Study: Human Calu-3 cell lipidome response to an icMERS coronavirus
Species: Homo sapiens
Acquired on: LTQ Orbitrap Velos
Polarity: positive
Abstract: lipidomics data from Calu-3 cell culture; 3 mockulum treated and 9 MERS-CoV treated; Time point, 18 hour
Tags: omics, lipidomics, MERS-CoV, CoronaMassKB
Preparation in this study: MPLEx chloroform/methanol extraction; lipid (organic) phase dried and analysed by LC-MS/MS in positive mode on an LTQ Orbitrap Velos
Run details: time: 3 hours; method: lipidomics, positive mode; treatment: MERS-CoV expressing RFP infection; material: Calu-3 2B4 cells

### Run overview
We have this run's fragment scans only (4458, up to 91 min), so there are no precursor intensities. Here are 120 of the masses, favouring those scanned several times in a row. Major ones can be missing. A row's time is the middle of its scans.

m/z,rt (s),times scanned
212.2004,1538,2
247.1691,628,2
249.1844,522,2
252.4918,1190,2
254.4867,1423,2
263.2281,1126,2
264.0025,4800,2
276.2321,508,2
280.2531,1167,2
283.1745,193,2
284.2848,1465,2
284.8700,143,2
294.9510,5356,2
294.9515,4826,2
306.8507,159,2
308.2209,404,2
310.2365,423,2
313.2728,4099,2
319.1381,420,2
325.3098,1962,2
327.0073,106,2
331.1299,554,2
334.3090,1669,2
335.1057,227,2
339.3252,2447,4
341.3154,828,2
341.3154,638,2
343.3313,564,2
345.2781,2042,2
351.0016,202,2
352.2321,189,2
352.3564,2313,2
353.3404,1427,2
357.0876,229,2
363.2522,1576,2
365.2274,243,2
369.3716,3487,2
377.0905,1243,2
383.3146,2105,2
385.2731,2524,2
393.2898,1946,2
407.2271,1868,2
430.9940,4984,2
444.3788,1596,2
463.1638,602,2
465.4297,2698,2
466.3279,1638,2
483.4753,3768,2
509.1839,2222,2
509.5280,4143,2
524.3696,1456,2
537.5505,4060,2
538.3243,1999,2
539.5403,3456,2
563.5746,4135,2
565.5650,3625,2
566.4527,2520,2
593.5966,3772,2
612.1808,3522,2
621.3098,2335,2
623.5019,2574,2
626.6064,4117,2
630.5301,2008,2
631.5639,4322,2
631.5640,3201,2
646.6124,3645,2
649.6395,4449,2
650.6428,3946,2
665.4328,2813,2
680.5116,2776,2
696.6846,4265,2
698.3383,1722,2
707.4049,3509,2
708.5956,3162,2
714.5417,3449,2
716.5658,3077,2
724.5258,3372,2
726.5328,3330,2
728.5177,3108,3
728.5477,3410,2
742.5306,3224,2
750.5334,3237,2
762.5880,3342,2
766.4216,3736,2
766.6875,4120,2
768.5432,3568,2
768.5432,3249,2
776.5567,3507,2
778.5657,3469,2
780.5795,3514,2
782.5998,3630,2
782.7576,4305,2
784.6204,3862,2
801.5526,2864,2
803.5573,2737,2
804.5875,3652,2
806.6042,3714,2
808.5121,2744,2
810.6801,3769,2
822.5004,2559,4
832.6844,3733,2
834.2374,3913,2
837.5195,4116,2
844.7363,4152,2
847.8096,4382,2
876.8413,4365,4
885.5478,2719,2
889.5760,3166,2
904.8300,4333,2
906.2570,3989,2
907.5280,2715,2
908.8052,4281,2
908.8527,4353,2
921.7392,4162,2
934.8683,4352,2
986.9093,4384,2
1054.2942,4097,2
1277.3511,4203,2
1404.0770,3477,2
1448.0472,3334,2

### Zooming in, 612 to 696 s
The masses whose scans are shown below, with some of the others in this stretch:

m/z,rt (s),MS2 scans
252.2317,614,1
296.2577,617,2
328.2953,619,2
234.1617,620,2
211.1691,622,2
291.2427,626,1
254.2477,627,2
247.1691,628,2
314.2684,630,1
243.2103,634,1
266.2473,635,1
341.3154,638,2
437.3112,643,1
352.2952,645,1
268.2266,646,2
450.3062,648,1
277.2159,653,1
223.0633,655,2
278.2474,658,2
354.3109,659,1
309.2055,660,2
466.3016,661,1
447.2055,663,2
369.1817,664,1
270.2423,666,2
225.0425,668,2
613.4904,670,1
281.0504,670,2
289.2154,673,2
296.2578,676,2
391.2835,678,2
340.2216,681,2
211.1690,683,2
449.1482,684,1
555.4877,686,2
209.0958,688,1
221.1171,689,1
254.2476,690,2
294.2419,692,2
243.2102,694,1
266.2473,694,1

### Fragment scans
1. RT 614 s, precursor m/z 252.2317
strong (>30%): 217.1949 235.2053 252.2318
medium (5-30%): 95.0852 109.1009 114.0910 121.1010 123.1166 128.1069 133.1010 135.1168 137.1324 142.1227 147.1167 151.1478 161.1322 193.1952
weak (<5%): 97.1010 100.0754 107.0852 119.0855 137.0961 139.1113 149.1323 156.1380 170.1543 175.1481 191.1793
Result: The ion is C16H30NO+. (p = 0.98).
Peak formulas, by exact mass: 95.0852 = C7H11+; 97.1010 = C7H13+; 100.0754 = C5H10NO+; 107.0852 = C8H11+; 109.1009 = C8H13+; 114.0910 = C6H12NO+; 119.0855 = C9H11+; 121.1010 = C9H13+; 123.1166 = C9H15+; 128.1069 = C7H14NO+; 133.1010 = C10H13+; 135.1168 = C10H15+; 137.0961 = C9H13O+; 137.1324 = C10H17+; 139.1113 = C9H15O+; 142.1227 = C8H16NO+; 149.1323 = C11H17+; 151.1478 = C11H19+; 156.1380 = C9H18NO+ (loss of C7H12); 170.1543 = C10H20NO+ (loss of C6H10); 175.1481 = C13H19+; 191.1793 = C14H23+ (loss of C2H7NO); 193.1952 = C14H25+ (loss of C2H5NO); 217.1949 = C16H25+ (loss of H2O + NH3); 235.2053 = C16H27O+ (loss of NH3); 252.2318 = precursor

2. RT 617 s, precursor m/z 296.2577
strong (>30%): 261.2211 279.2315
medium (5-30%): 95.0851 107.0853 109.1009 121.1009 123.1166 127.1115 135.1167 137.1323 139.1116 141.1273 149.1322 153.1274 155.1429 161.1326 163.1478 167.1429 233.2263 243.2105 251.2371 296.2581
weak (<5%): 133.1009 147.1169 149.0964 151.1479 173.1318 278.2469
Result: The ion is C18H34NO2+. (p = 1.00).
Peak formulas, by exact mass: 95.0851 = C7H11+; 107.0853 = C8H11+; 109.1009 = C8H13+; 121.1009 = C9H13+; 123.1166 = C9H15+; 127.1115 = C8H15O+; 133.1009 = C10H13+; 135.1167 = C10H15+; 137.1323 = C10H17+; 139.1116 = C9H15O+; 141.1273 = C9H17O+; 147.1169 = C11H15+; 149.0964 = C10H13O+; 149.1322 = C11H17+; 153.1274 = C10H17O+; 155.1429 = C10H19O+; 161.1326 = C12H17+; 163.1478 = C12H19+; 167.1429 = C11H19O+; 233.2263 = C17H29+ (loss of CH5NO2); 243.2105 = C18H27+ (loss of 2 H2O + NH3); 251.2371 = C17H31O+ (loss of CH3NO); 261.2211 = C18H29O+ (loss of H2O + NH3); 278.2469 = C18H32NO+ (loss of H2O); 279.2315 = C18H31O2+ (loss of NH3); 296.2581 = precursor

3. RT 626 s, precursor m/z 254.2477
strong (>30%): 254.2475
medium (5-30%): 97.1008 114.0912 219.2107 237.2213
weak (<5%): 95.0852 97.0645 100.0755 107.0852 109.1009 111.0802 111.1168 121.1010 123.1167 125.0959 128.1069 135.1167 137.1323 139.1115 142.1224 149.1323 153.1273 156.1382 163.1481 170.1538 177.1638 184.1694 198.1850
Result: Likely formula C16H31NO ([M+H]+, ion C16H32NO+). (p = 0.91).
Peak formulas, by exact mass: 95.0852 = C7H11+; 97.0645 = C6H9O+; 97.1008 = C7H13+; 100.0755 = C5H10NO+; 107.0852 = C8H11+; 109.1009 = C8H13+; 111.0802 = C7H11O+; 111.1168 = C8H15+; 114.0912 = C6H12NO+; 121.1010 = C9H13+; 123.1167 = C9H15+; 125.0959 = C8H13O+; 128.1069 = C7H14NO+; 135.1167 = C10H15+; 137.1323 = C10H17+; 139.1115 = C9H15O+; 142.1224 = C8H16NO+; 153.1273 = C10H17O+; 156.1382 = C9H18NO+ (loss of C7H14); 170.1538 = C10H20NO+ (loss of C6H12); 177.1638 = C13H21+; 184.1694 = C11H22NO+ (loss of C5H10); 198.1850 = C12H24NO+ (loss of C4H8); 219.2107 = C16H27+ (loss of H2O + NH3); 237.2213 = C16H29O+ (loss of NH3); 254.2475 = precursor

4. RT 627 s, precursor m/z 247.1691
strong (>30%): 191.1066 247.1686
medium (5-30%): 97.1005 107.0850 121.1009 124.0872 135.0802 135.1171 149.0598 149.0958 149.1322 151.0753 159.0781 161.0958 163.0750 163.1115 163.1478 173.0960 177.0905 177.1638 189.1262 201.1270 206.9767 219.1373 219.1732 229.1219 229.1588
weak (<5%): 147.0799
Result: The ion is C16H23O2+. (p = 1.00).
Peak formulas, by exact mass: 97.1005 = C7H13+; 107.0850 = C8H11+; 121.1009 = C9H13+; 135.0802 = C9H11O+; 135.1171 = C10H15+; 147.0799 = C10H11O+; 149.0598 = C9H9O2+ (loss of C7H14); 149.0958 = C10H13O+ (loss of C6H10O); 149.1322 = C11H17+ (loss of C5H6O2); 151.0753 = C9H11O2+ (loss of C7H12); 161.0958 = C11H13O+ (loss of C5H10O); 163.0750 = C10H11O2+ (loss of C6H12); 163.1115 = C11H15O+ (loss of C5H8O); 163.1478 = C12H19+ (loss of C4H4O2); 173.0960 = C12H13O+ (loss of C4H10O); 177.0905 = C11H13O2+ (loss of C5H10); 177.1638 = C13H21+ (loss of C3H2O2); 189.1262 = C13H17O+ (loss of C3H6O); 191.1066 = C12H15O2+ (loss of C4H8); 201.1270 = C14H17O+ (loss of C2H6O); 219.1373 = C14H19O2+ (loss of C2H4); 219.1732 = C15H23O+ (loss of CO); 229.1588 = C16H21O+ (loss of H2O); 247.1686 = precursor

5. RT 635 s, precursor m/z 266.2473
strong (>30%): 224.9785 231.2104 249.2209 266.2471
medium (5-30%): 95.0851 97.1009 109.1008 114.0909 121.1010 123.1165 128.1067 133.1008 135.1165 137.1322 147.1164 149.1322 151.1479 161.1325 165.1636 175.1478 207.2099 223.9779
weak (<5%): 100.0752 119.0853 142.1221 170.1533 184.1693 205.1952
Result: The ion is C17H32NO+. (p = 0.96).
Peak formulas, by exact mass: 95.0851 = C7H11+; 97.1009 = C7H13+; 100.0752 = C5H10NO+; 109.1008 = C8H13+; 114.0909 = C6H12NO+; 119.0853 = C9H11+; 121.1010 = C9H13+; 123.1165 = C9H15+; 128.1067 = C7H14NO+; 133.1008 = C10H13+; 135.1165 = C10H15+; 137.1322 = C10H17+; 142.1221 = C8H16NO+; 149.1322 = C11H17+; 151.1479 = C11H19+; 165.1636 = C12H21+; 170.1533 = C10H20NO+ (loss of C7H12); 184.1693 = C11H22NO+ (loss of C6H10); 205.1952 = C15H25+ (loss of C2H7NO); 207.2099 = C15H27+ (loss of C2H5NO); 231.2104 = C17H27+ (loss of H2O + NH3); 249.2209 = C17H29O+ (loss of NH3); 266.2471 = precursor

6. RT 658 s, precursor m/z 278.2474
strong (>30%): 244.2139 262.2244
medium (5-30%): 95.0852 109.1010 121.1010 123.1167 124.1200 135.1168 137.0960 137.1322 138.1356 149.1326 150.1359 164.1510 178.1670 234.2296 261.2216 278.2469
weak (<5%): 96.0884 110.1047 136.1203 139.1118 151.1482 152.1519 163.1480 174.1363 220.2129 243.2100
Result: The ion is C18H32NO+. This scan alone may not settle the call. Some main peaks are unassigned, so the spectrum may be mixed.

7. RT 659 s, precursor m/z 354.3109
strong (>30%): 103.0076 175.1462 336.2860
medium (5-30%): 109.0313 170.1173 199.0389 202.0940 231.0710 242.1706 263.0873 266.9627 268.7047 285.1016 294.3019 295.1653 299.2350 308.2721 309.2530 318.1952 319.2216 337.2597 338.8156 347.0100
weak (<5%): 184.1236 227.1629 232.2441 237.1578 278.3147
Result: Reads as siloxane background ion. This scan alone may not settle the call. (p = 0.93)

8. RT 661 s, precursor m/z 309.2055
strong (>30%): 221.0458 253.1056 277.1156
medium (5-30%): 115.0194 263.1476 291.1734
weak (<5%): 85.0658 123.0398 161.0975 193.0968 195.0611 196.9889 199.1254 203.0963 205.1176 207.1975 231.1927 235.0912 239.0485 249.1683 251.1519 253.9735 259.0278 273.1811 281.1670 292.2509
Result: The ion is C18H29O4+. This scan alone may not settle the call. Some main peaks are unassigned, so the spectrum may be mixed.

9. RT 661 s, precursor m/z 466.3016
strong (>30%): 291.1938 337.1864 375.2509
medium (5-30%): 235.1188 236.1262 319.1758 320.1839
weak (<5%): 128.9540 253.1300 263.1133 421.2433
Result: No formula scored well. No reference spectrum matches.

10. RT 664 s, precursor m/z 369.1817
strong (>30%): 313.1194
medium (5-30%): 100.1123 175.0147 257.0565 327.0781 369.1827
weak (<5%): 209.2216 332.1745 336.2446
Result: Best ion formula, uncertain: C21H25N2O4+. This scan alone may not settle the call.

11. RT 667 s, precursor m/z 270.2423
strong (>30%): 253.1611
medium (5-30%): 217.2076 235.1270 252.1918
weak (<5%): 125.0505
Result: The ion is C16H32NO2+. Some main peaks are unassigned, so the spectrum may be mixed.

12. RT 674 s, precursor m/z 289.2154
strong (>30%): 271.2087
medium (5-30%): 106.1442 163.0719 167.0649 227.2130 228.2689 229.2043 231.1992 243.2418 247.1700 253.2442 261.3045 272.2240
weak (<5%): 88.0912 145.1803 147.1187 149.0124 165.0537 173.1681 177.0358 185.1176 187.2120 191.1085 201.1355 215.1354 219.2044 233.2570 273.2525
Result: Likely formula C19H28O2 ([M+H]+, ion C19H29O2+).

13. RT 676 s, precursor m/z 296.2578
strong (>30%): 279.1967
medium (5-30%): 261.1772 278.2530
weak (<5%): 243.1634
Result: The ion is C18H34NO2+. This scan alone may not settle the call. Some main peaks are unassigned, so the spectrum may be mixed.

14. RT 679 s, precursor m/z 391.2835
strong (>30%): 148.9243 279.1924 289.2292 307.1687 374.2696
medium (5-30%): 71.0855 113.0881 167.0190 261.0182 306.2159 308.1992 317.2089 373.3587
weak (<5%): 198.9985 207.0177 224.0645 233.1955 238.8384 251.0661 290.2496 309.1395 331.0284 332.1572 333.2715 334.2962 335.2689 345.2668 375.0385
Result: Best ion formula, uncertain: C24H39O4+. Some main peaks are unassigned, so the spectrum may be mixed.

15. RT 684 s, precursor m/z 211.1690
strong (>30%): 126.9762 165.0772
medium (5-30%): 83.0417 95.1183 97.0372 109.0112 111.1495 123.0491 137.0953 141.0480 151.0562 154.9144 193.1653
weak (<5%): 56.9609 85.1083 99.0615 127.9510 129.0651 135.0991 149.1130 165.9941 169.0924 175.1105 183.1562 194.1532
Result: The ion is C13H23O2+. This scan alone may not settle the call. Some main peaks are unassigned, so the spectrum may be mixed.

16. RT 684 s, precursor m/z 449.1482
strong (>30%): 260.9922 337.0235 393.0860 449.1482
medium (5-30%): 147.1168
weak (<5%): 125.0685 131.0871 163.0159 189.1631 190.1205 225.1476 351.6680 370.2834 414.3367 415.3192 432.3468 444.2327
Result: Precursor loses C4H8 to 393.0860. By mass alone: 147.1168 C11H15+. No formula scored well. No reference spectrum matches.

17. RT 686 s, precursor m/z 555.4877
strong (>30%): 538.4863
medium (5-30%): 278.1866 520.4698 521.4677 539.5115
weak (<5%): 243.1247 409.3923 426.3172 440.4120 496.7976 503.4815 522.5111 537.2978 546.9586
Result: Best ion formula, uncertain: C36H63N2O2+. This scan alone may not settle the call. (p = 0.78).
Peak formulas, by exact mass: 538.4863 = C36H62N2O+•

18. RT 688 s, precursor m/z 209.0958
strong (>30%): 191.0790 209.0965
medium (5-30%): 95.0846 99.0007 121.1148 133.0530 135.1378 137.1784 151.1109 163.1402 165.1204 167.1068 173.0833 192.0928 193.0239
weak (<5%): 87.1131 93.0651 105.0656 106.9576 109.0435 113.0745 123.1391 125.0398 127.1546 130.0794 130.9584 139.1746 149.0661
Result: Best ion formula, uncertain: C15H13O+. This scan alone may not settle the call. Some main peaks are unassigned, so the spectrum may be mixed.

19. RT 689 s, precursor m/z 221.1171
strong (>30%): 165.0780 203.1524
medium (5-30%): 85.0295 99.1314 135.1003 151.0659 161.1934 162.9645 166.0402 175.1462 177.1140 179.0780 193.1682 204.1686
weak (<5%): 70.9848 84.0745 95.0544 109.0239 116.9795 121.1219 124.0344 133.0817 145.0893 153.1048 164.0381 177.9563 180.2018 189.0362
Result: Best ion formula, uncertain: C13H17O3+. This scan alone may not settle the call. Some main peaks are unassigned, so the spectrum may be mixed.

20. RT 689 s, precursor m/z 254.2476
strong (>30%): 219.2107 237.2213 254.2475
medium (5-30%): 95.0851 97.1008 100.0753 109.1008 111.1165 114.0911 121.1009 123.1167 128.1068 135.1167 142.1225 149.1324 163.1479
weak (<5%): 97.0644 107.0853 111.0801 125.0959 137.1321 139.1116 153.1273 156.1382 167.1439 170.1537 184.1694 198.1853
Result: Likely formula C16H31NO ([M+H]+, ion C16H32NO+). (p = 0.91).
Peak formulas, by exact mass: 95.0851 = C7H11+; 97.0644 = C6H9O+; 97.1008 = C7H13+; 100.0753 = C5H10NO+; 107.0853 = C8H11+; 109.1008 = C8H13+; 111.0801 = C7H11O+; 111.1165 = C8H15+; 114.0911 = C6H12NO+; 121.1009 = C9H13+; 123.1167 = C9H15+; 125.0959 = C8H13O+; 128.1068 = C7H14NO+; 135.1167 = C10H15+; 137.1321 = C10H17+; 139.1116 = C9H15O+; 142.1225 = C8H16NO+; 153.1273 = C10H17O+; 156.1382 = C9H18NO+ (loss of C7H14); 170.1537 = C10H20NO+ (loss of C6H12); 184.1694 = C11H22NO+ (loss of C5H10); 198.1853 = C12H24NO+ (loss of C4H8); 219.2107 = C16H27+ (loss of H2O + NH3); 237.2213 = C16H29O+ (loss of NH3); 254.2475 = precursor

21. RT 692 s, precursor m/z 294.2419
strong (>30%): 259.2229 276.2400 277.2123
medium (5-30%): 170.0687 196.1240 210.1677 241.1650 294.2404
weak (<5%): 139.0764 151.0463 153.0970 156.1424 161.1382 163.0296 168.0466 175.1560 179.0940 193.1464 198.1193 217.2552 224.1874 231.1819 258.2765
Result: The ion is C18H32NO2+. This scan alone may not settle the call. Some main peaks are unassigned, so the spectrum may be mixed.

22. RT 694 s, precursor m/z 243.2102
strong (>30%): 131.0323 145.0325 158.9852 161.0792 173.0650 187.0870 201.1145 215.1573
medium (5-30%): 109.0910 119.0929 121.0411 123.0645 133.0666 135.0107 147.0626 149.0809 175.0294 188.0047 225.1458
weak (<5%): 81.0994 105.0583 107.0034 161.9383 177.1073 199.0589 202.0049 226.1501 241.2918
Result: The ion is C18H27+. This scan alone may not settle the call. Some main peaks are unassigned, so the spectrum may be mixed.

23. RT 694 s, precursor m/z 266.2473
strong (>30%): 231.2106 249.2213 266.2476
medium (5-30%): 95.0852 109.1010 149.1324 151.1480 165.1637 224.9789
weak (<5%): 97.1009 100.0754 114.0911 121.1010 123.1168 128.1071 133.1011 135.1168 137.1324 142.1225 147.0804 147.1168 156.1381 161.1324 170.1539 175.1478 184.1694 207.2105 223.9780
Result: The ion is C17H32NO+. (p = 0.96).
Peak formulas, by exact mass: 95.0852 = C7H11+; 97.1009 = C7H13+; 100.0754 = C5H10NO+; 109.1010 = C8H13+; 114.0911 = C6H12NO+; 121.1010 = C9H13+; 123.1168 = C9H15+; 128.1071 = C7H14NO+; 133.1011 = C10H13+; 135.1168 = C10H15+; 137.1324 = C10H17+; 142.1225 = C8H16NO+; 149.1324 = C11H17+; 151.1480 = C11H19+; 156.1381 = C9H18NO+; 165.1637 = C12H21+; 170.1539 = C10H20NO+ (loss of C7H12); 184.1694 = C11H22NO+ (loss of C6H10); 207.2105 = C15H27+ (loss of C2H5NO); 231.2106 = C17H27+ (loss of H2O + NH3); 249.2213 = C17H29O+ (loss of NH3); 266.2476 = precursor

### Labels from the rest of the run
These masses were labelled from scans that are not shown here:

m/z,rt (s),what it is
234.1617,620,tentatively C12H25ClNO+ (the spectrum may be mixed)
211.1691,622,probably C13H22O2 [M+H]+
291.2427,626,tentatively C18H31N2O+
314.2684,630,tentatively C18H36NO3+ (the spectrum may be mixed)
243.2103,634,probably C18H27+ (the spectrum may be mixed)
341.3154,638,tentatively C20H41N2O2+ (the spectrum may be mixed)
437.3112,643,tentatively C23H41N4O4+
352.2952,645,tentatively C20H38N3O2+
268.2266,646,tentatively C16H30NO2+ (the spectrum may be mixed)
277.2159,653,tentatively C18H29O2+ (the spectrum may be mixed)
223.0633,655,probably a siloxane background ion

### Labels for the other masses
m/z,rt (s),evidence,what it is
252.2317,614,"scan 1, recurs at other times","C16H30NO+ (perhaps background, or a peak's tail)"
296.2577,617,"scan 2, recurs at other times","C18H34NO2+ (perhaps background, or a peak's tail)"
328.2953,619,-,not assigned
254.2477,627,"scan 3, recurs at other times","probably C16H31NO [M+H]+ (perhaps background, or a peak's tail)"
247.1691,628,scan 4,C16H23O2+
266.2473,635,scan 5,C17H32NO+
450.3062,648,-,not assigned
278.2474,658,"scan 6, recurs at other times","probably C18H32NO+ (the spectrum may be mixed) (perhaps background, or a peak's tail)"
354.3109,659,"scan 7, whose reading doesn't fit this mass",not assigned
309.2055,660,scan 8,probably C18H29O4+ (the spectrum may be mixed)
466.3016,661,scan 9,not assigned
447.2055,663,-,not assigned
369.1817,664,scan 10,tentatively C21H25N2O4+
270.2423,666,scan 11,probably C16H32NO2+ (the spectrum may be mixed)
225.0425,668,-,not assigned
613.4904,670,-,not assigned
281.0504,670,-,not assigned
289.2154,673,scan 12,probably C19H28O2 [M+H]+
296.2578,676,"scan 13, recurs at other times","probably C18H34NO2+ (the spectrum may be mixed) (perhaps background, or a peak's tail)"
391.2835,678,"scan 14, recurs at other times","tentatively C24H39O4+ (the spectrum may be mixed) (perhaps background, or a peak's tail)"
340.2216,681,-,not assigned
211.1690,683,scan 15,probably C13H23O2+ (the spectrum may be mixed)
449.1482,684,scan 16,not assigned
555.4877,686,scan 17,tentatively C36H63N2O2+
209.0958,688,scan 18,tentatively C15H13O+ (the spectrum may be mixed)
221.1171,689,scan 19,tentatively C13H17O3+ (the spectrum may be mixed)
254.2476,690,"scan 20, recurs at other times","probably C16H31NO [M+H]+ (perhaps background, or a peak's tail)"
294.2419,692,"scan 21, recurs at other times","probably C18H32NO2+ (the spectrum may be mixed) (perhaps background, or a peak's tail)"
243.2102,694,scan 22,probably C18H27+ (the spectrum may be mixed)
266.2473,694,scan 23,C17H32NO+